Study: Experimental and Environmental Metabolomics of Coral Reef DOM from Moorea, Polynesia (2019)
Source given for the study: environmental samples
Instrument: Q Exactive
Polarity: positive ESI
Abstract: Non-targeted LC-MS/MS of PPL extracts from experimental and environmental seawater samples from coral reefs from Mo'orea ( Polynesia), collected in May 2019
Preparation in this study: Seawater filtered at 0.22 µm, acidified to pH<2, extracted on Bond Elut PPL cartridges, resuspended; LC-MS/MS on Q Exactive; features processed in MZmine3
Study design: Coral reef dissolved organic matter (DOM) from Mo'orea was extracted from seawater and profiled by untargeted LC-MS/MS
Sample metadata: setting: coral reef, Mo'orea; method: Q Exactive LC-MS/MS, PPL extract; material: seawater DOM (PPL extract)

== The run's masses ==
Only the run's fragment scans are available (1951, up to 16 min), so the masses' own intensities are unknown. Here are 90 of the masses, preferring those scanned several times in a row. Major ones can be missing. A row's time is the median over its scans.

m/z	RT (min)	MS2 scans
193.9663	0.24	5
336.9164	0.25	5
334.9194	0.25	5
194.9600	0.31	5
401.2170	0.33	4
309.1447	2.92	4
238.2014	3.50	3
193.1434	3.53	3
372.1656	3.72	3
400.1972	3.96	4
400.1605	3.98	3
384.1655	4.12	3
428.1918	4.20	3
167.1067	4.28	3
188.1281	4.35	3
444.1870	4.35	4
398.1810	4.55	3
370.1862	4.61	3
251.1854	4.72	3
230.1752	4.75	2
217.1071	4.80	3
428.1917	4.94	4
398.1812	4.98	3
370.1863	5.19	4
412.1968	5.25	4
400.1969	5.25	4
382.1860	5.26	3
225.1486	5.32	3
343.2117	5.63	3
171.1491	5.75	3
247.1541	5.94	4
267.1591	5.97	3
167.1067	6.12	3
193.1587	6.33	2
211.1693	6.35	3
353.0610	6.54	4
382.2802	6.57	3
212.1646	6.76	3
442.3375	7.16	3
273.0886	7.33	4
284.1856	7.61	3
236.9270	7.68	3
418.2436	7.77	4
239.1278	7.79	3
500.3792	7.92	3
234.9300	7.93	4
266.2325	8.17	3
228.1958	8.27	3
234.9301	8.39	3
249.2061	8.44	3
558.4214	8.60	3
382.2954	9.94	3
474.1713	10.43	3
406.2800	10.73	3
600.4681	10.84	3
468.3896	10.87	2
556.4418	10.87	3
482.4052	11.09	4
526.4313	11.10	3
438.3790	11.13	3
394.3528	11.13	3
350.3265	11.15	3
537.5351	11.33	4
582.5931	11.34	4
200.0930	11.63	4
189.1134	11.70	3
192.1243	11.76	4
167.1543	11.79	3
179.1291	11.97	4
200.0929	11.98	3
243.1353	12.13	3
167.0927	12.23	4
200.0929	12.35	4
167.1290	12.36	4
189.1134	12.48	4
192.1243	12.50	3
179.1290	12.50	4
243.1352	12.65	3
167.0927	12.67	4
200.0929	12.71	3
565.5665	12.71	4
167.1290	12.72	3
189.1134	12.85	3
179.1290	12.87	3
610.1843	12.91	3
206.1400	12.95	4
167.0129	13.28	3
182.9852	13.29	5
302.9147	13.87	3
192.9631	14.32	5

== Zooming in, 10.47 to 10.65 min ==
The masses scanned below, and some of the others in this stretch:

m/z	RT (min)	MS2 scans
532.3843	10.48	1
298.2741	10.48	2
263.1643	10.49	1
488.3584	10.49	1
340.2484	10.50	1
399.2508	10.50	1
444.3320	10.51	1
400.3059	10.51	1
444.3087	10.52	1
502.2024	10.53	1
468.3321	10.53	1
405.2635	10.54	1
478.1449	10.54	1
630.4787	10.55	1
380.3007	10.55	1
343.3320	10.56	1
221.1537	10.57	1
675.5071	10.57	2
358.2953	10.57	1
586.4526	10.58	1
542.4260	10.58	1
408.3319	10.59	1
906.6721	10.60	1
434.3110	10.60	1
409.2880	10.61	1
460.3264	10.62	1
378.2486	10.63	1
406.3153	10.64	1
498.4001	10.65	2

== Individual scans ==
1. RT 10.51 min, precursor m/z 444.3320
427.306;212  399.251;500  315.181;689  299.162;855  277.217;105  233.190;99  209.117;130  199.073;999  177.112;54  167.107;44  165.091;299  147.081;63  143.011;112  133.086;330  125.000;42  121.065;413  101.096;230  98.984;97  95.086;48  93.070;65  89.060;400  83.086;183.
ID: Ion formula C24H46NO6+; adduct and structure open. Estimated probability 0.99.
Fragment ions: 427.306 = C24H43O6+ (NH3 lost); 315.181 = C16H27O6+; 233.190 = C16H25O+; 209.117 = C12H17O3+; 167.107 = C10H15O2+; 165.091 = C10H13O2+; 147.081 = C10H11O+; 121.065 = C8H9O+; 101.096 = C6H13O+; 95.086 = C7H11+; 93.070 = C7H9+; 83.086 = C6H11+

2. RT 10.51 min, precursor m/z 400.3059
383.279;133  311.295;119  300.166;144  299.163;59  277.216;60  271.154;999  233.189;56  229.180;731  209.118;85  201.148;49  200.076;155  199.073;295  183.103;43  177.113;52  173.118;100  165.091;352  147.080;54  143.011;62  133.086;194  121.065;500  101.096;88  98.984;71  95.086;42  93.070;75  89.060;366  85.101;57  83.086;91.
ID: Ion formula C22H42NO5+; adduct and structure open. Estimated probability 1.00.
Fragment ions: 383.279 = C22H39O5+ (NH3 lost); 311.295 = C20H39O2+ (C2H3NO3 lost); 271.154 = C14H23O5+; 229.180 = C13H25O3+; 209.118 = C12H17O3+; 201.148 = C11H21O3+; 173.118 = C9H17O3+; 165.091 = C10H13O2+; 147.080 = C10H11O+; 121.065 = C8H9O+; 101.096 = C6H13O+; 95.086 = C7H11+; 93.070 = C7H9+; 85.101 = C6H13+; 83.086 = C6H11+

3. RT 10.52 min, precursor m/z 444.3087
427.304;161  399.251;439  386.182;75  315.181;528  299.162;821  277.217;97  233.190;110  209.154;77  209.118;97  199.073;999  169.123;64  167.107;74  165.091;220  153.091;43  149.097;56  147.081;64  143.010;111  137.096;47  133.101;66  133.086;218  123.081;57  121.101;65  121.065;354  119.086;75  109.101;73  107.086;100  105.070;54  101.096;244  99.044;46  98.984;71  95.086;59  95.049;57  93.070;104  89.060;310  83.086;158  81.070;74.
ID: Best ion formula, uncertain: C20H47NO7P+. This scan alone may not settle the call. Estimated probability 0.83.
Fragment ions: 399.251 = C18H40O7P+ (C2H7N lost); 299.162 = C12H28O6P+; 277.217 = C18H29O2+; 233.190 = C16H25O+; 209.154 = C13H21O2+; 199.073 = C6H16O5P+; 169.123 = C10H17O2+; 167.107 = C10H15O2+; 165.091 = C10H13O2+; 153.091 = C9H13O2+; 149.097 = C10H13O+; 147.081 = C10H11O+; 143.010 = C2H8O5P+; 137.096 = C9H13O+; 133.101 = C10H13+; 133.086 = C6H13O3+; 123.081 = C8H11O+; 121.101 = C9H13+; 121.065 = C8H9O+; 119.086 = C9H11+; 109.101 = C8H13+; 107.086 = C8H11+; 105.070 = C8H9+; 101.096 = C6H13O+; 99.044 = C5H7O2+; 98.984 = H4O4P+; 95.086 = C7H11+; 95.049 = C6H7O+; 93.070 = C7H9+; 89.060 = C4H9O2+; 83.086 = C6H11+; 81.070 = C6H9+

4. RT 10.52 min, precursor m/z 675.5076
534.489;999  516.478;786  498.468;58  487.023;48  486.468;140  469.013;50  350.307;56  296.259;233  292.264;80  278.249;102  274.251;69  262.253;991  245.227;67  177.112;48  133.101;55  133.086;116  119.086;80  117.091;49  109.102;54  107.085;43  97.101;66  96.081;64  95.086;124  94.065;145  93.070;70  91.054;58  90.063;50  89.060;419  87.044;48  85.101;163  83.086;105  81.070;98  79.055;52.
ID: Likely formula C36H71N2O7P ([M+H]+, ion C36H72N2O7P+). Estimated probability 0.98. Class: Organic phosphoric acids and derivatives.
Fragment ions: 534.489 = C34H64NO3+; 516.478 = C34H62NO2+; 498.468 = C34H60NO+; 486.468 = C33H60NO+; 350.307 = C22H40NO2+; 296.259 = C18H34NO2+; 292.264 = C19H34NO+; 278.249 = C18H32NO+; 262.253 = C18H32N+; 245.227 = C18H29+; 133.101 = C10H13+; 119.086 = C9H11+; 117.091 = C6H13O2+; 109.102 = C8H13+; 107.085 = C8H11+; 97.101 = C7H13+; 96.081 = C6H10N+; 95.086 = C7H11+; 94.065 = C6H8N+; 93.070 = C7H9+; 91.054 = C7H7+; 87.044 = C4H7O2+; 85.101 = C6H13+; 83.086 = C6H11+; 81.070 = C6H9+; 79.055 = C6H7+

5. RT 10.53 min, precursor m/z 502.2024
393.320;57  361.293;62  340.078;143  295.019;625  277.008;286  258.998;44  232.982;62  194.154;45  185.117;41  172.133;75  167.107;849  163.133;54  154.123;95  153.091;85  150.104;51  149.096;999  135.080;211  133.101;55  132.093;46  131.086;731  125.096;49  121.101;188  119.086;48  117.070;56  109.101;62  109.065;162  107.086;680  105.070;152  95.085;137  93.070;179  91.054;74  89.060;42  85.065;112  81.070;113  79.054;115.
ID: Fragments with one fitting formula: 172.133 C9H18NO2+, 167.107 C10H15O2+, 163.133 C8H19O3+, 154.123 C9H16NO+, 153.091 C9H13O2+, 149.096 C10H13O+, 135.080 C9H11O+, 133.101 C10H13+, 131.086 C10H11+, 121.101 C9H13+, 117.070 C9H9+, 109.101 C8H13+, 109.065 C7H9O+, 107.086 C8H11+, 105.070 C8H9+, 95.085 C7H11+, 93.070 C7H9+, 91.054 C7H7+, 85.065 C5H9O+, 81.070 C6H9+, 79.054 C6H7+.

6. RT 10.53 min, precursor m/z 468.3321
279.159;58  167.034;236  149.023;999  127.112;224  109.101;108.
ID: Best ion formula, uncertain: C26H46NO6+. Estimated probability 0.69.
Fragment ions: 279.159 = C16H23O4+; 167.034 = C8H7O4+; 149.023 = C8H5O3+; 127.112 = C8H15O+; 109.101 = C8H13+

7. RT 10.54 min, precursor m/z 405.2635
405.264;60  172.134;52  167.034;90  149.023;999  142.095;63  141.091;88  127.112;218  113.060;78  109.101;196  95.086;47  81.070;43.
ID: Likely formula C24H36O5 ([M+H]+, ion C24H37O5+). Estimated probability 0.96. Class: Benzene and substituted derivatives.
Fragment ions: 405.264 = C24H37O5+ (precursor); 167.034 = C8H7O4+; 149.023 = C8H5O3+; 141.091 = C8H13O2+; 127.112 = C8H15O+; 113.060 = C6H9O2+; 109.101 = C8H13+; 95.086 = C7H11+; 81.070 = C6H9+
Possible structures for C24H36O5 [M+H]+ (probability): 2-O-octanoyl 1-O-octyl benzene-1,2-dicarboxylate, CCCCCCCCOC(=O)c1ccccc1C(=O)OC(=O)CCCCCCC 7%; CCCCC(CC)COC(=O)c1ccccc1C(=O)OCC(CC)CCC(C)=O (in silico) 5%; CCCCCCCCOC(=O)c1ccccc1C(=O)OCCCCCCCC=O (in silico) 3%; none of these 85%

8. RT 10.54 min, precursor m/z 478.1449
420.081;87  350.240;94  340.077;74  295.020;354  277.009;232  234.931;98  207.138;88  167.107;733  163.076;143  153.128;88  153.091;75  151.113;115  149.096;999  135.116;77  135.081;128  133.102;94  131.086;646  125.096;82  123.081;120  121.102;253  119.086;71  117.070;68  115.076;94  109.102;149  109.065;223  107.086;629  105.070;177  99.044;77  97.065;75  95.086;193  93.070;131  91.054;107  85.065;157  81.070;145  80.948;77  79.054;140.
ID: Fragments with one fitting formula: 167.107 C10H15O2+, 153.128 C10H17O+, 153.091 C9H13O2+, 149.096 C10H13O+, 135.081 C9H11O+, 133.102 C10H13+, 131.086 C10H11+, 125.096 C8H13O+, 123.081 C8H11O+, 121.102 C9H13+, 119.086 C9H11+, 117.070 C9H9+, 115.076 C6H11O2+, 109.102 C8H13+, 109.065 C7H9O+, 107.086 C8H11+, 105.070 C8H9+, 99.044 C5H7O2+, 97.065 C6H9O+, 95.086 C7H11+, 93.070 C7H9+, 91.054 C7H7+, 85.065 C5H9O+, 81.070 C6H9+, 79.054 C6H7+.

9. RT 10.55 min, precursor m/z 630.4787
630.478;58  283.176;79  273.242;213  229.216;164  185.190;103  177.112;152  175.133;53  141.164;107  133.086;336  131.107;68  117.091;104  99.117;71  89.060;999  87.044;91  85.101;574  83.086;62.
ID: [M+NH4]+ of C31H64O11; a weak lead is CCCCCCCCCCCOCCOCCOCCOCCOCCOCCOCCOCCOCCOCCO or something close to it. Estimated probability 0.52. Class: Organooxygen compounds.
Fragment ions: 630.478 = C31H68NO11+ (precursor); 283.176 = C12H27O7+; 273.242 = C16H33O3+; 229.216 = C14H29O2+; 185.190 = C12H25O+; 177.112 = C8H17O4+; 175.133 = C9H19O3+; 141.164 = C10H21+; 133.086 = C6H13O3+; 131.107 = C7H15O2+; 117.091 = C6H13O2+; 99.117 = C7H15+; 89.060 = C4H9O2+; 87.044 = C4H7O2+; 85.101 = C6H13+; 83.086 = C6H11+

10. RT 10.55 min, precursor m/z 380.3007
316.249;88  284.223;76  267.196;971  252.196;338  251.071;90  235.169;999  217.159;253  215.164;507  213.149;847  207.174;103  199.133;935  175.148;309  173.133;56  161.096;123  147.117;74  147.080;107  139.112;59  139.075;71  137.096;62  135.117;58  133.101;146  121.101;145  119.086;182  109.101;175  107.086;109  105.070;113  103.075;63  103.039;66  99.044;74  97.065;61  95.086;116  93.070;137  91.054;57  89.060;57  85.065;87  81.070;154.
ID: Likely formula C19H38O6 ([M+NH4]+, ion C19H42NO6+). This scan alone may not settle the call. Estimated probability 0.71.
Fragment ions: 316.249 = C17H34NO4+; 284.223 = C16H30NO3+; 267.196 = C16H27O3+; 207.174 = C14H23O+; 199.133 = C11H19O3+; 175.148 = C13H19+; 173.133 = C13H17+; 161.096 = C11H13O+; 147.117 = C11H15+; 147.080 = C10H11O+; 139.112 = C9H15O+; 139.075 = C8H11O2+; 137.096 = C9H13O+; 135.117 = C10H15+; 133.101 = C10H13+; 121.101 = C9H13+; 119.086 = C9H11+; 109.101 = C8H13+; 107.086 = C8H11+; 105.070 = C8H9+; 103.075 = C5H11O2+; 103.039 = C4H7O3+; 99.044 = C5H7O2+; 97.065 = C6H9O+; 95.086 = C7H11+; 93.070 = C7H9+; 91.054 = C7H7+; 89.060 = C4H9O2+; 85.065 = C5H9O+; 81.070 = C6H9+

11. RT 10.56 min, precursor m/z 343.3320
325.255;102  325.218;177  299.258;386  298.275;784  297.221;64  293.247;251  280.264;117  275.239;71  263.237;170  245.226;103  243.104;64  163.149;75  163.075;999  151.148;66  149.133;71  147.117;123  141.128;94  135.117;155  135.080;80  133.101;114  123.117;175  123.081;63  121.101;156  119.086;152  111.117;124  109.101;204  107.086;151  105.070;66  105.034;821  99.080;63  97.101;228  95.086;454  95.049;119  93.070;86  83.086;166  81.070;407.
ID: Neutral losses: C2H7N to 298.275. Tentative formulas, best first: C20H43N2O2+ 0.50. The first would be C20H42N2O2 as [M+H]+. Under C20H43N2O2+: assigned product ions: 298.275 C18H36NO2+, 280.264 C18H34NO+, 163.149 C12H19+, 151.148 C11H19+, 149.133 C11H17+, 147.117 C11H15+, 141.128 C9H17O+, 135.117 C10H15+, 135.080 C9H11O+, 133.101 C10H13+, 123.117 C9H15+, 123.081 C8H11O+, 121.101 C9H13+, 119.086 C9H11+, 111.117 C8H15+, 109.101 C8H13+, 107.086 C8H11+, 105.070 C8H9+, 99.080 C6H11O+, 97.101 C7H13+, 95.086 C7H11+, 95.049 C6H7O+, 93.070 C7H9+, 83.086 C6H11+, 81.070 C6H9+.

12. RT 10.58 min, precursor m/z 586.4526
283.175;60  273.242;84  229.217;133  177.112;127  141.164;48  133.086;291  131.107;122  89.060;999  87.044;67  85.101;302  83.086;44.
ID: [M+NH4]+ of C29H60O10; a weak lead is CCCCCCCCCCCOCCOCCOCCOCCOCCOCCOCCOCCOCCO or something close to it. Estimated probability 0.51. Class: Organooxygen compounds.
Fragment ions: 283.175 = C12H27O7+; 273.242 = C16H33O3+; 229.217 = C14H29O2+; 177.112 = C8H17O4+; 141.164 = C10H21+; 133.086 = C6H13O3+; 131.107 = C7H15O2+; 89.060 = C4H9O2+; 87.044 = C4H7O2+; 85.101 = C6H13+; 83.086 = C6H11+

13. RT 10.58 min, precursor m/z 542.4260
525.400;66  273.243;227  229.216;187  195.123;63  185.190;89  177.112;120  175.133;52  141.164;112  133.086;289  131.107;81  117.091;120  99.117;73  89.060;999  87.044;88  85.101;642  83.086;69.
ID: [M+NH4]+ of C27H56O9; a weak lead is CCCCCCCCCCCOCCOCCOCCOCCOCCOCCOCCOCCO or something close to it. Estimated probability 0.50. Class: Organooxygen compounds.
Fragment ions: 525.400 = C27H57O9+ (NH3 lost); 273.243 = C16H33O3+; 229.216 = C14H29O2+; 195.123 = C8H19O5+; 185.190 = C12H25O+; 177.112 = C8H17O4+; 175.133 = C9H19O3+; 141.164 = C10H21+; 133.086 = C6H13O3+; 131.107 = C7H15O2+; 117.091 = C6H13O2+; 99.117 = C7H15+; 89.060 = C4H9O2+; 87.044 = C4H7O2+; 85.101 = C6H13+; 83.086 = C6H11+

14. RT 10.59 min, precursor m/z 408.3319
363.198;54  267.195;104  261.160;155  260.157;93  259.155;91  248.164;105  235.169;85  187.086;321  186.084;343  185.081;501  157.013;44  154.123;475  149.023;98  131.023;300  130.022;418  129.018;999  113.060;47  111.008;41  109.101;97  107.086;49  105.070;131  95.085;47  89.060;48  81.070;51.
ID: Ion formula C21H46NO6+; adduct and structure open. This scan alone may not settle the call. Estimated probability 0.97.
Fragment ions: 185.081 = C9H13O4+; 154.123 = C9H16NO+; 129.018 = C5H5O4+; 113.060 = C6H9O2+; 111.008 = C5H3O3+; 109.101 = C8H13+; 107.086 = C8H11+; 105.070 = C8H9+; 95.085 = C7H11+; 81.070 = C6H9+

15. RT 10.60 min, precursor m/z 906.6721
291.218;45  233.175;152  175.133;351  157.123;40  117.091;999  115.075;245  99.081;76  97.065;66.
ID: Likely CC(O)COC(C)COC(C)COC(C)COC(C)COC(C)COC(C)COC(C)COC(C)COC(C)COC(C)COC(C)COC(C)COC(C)COC(C)CO (C45H92O16, [M+NH4]+). Estimated probability 0.77. Class: Organooxygen compounds.
Fragment ions: 291.218 = C15H31O5+; 233.175 = C12H25O4+; 175.133 = C9H19O3+; 157.123 = C9H17O2+; 117.091 = C6H13O2+; 115.075 = C6H11O2+; 99.081 = C6H11O+; 97.065 = C6H9O+
Possible structures for C45H92O16 [M+NH4]+ (probability): CC(O)COC(C)COC(C)COC(C)COC(C)COC(C)COC(C)COC(C)COC(C)COC(C)COC(C)COC(C)COC(C)COC(C)COC(C)CO 77%; none of these 23%

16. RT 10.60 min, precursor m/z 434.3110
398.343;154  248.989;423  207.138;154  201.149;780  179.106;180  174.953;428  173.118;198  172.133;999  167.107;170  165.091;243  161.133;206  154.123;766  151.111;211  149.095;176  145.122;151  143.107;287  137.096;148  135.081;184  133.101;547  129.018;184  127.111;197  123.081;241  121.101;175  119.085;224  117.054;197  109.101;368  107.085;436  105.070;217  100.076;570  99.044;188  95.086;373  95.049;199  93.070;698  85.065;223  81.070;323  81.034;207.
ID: Best ion formula, uncertain: C22H44NO7+. Estimated probability 0.72.
Fragment ions: 207.138 = C13H19O2+; 201.149 = C11H21O3+; 179.106 = C11H15O2+; 173.118 = C9H17O3+; 172.133 = C9H18NO2+; 167.107 = C10H15O2+; 165.091 = C10H13O2+; 161.133 = C12H17+; 154.123 = C9H16NO+; 151.111 = C10H15O+; 149.095 = C10H13O+; 145.122 = C8H17O2+; 143.107 = C8H15O2+; 137.096 = C9H13O+; 135.081 = C9H11O+; 133.101 = C10H13+; 129.018 = C5H5O4+; 127.111 = C8H15O+; 123.081 = C8H11O+; 121.101 = C9H13+; 119.085 = C9H11+; 117.054 = C5H9O3+; 109.101 = C8H13+; 107.085 = C8H11+; 105.070 = C8H9+; 99.044 = C5H7O2+; 95.086 = C7H11+; 95.049 = C6H7O+; 93.070 = C7H9+; 85.065 = C5H9O+; 81.070 = C6H9+; 81.034 = C5H5O+

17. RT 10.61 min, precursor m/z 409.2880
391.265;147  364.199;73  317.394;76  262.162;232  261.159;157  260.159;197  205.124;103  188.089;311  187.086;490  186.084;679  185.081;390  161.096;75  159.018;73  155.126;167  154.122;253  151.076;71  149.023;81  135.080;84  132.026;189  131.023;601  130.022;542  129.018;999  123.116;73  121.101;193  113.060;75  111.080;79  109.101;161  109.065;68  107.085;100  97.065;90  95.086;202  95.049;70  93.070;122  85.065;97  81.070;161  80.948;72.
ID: Fragments with one fitting formula: 161.096 C11H13O+, 154.122 C9H16NO+, 151.076 C9H11O2+, 129.018 C5H5O4+, 121.101 C9H13+, 113.060 C6H9O2+, 109.101 C8H13+, 109.065 C7H9O+, 107.085 C8H11+, 97.065 C6H9O+, 95.086 C7H11+, 95.049 C6H7O+, 93.070 C7H9+, 85.065 C5H9O+, 81.070 C6H9+.

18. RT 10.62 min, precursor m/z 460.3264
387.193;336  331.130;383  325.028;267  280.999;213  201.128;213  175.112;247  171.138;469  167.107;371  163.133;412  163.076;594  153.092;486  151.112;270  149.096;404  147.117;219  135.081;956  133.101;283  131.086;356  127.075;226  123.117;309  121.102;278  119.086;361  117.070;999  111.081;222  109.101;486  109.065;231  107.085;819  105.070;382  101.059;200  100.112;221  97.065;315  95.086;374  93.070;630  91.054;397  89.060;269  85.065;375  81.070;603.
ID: Tentative formulas, best first: C24H46NO7+ 0.69. Under C24H46NO7+: fragment formulas: 201.128 C14H17O+, 175.112 C12H15O+, 171.138 C10H19O2+, 167.107 C10H15O2+, 163.133 C8H19O3+, 163.076 C10H11O2+, 153.092 C9H13O2+, 151.112 C10H15O+, 149.096 C10H13O+, 147.117 C11H15+, 135.081 C9H11O+, 133.101 C10H13+, 131.086 C10H11+, 127.075 C7H11O2+, 123.117 C9H15+, 121.102 C9H13+, 119.086 C9H11+, 117.070 C9H9+, 111.081 C7H11O+, 109.101 C8H13+, 109.065 C7H9O+, 107.085 C8H11+, 105.070 C8H9+, 101.059 C5H9O2+, 97.065 C6H9O+, 95.086 C7H11+, 93.070 C7H9+, 91.054 C7H7+, 85.065 C5H9O+, 81.070 C6H9+.

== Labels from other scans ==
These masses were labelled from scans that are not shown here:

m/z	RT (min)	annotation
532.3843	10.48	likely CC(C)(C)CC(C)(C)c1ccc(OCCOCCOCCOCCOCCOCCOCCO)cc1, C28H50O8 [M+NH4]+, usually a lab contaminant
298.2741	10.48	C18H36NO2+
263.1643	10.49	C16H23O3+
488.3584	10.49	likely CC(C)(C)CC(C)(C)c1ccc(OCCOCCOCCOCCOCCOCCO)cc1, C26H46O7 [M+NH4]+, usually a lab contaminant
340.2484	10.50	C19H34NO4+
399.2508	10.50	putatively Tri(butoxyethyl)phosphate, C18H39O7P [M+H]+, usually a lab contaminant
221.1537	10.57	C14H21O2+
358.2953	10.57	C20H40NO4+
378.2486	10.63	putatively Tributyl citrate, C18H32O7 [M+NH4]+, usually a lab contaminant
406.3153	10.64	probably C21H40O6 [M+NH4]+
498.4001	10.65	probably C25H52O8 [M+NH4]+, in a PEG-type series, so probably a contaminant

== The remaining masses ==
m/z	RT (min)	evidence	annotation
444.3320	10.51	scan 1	C24H46NO6+
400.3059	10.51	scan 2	C22H42NO5+
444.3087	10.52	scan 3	tentatively C20H47NO7P+
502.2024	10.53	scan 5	unknown
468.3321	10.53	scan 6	tentatively C26H46NO6+
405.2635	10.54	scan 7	probably C24H36O5 [M+H]+
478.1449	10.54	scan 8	unknown
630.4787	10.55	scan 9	tentatively CCCCCCCCCCCOCCOCCOCCOCCOCCOCCOCCOCCOCCOCCO or an isomer, C31H64O11 [M+NH4]+, usually a lab contaminant
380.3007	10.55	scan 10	probably C19H38O6 [M+NH4]+
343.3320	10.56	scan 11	unknown
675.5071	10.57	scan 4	probably C36H71N2O7P [M+H]+
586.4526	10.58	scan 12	tentatively CCCCCCCCCCCOCCOCCOCCOCCOCCOCCOCCOCCOCCO or an isomer, C29H60O10 [M+NH4]+, usually a lab contaminant
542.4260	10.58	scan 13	tentatively CCCCCCCCCCCOCCOCCOCCOCCOCCOCCOCCOCCO or an isomer, C27H56O9 [M+NH4]+, usually a lab contaminant
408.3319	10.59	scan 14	probably C21H46NO6+
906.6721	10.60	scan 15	likely CC(O)COC(C)COC(C)COC(C)COC(C)COC(C)COC(C)COC(C)COC(C)COC(C)COC(C)COC(C)COC(C)COC(C)COC(C)CO, C45H92O16 [M+NH4]+, usually a lab contaminant
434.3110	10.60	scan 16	tentatively C22H44NO7+
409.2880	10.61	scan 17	unknown
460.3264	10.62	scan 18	unknown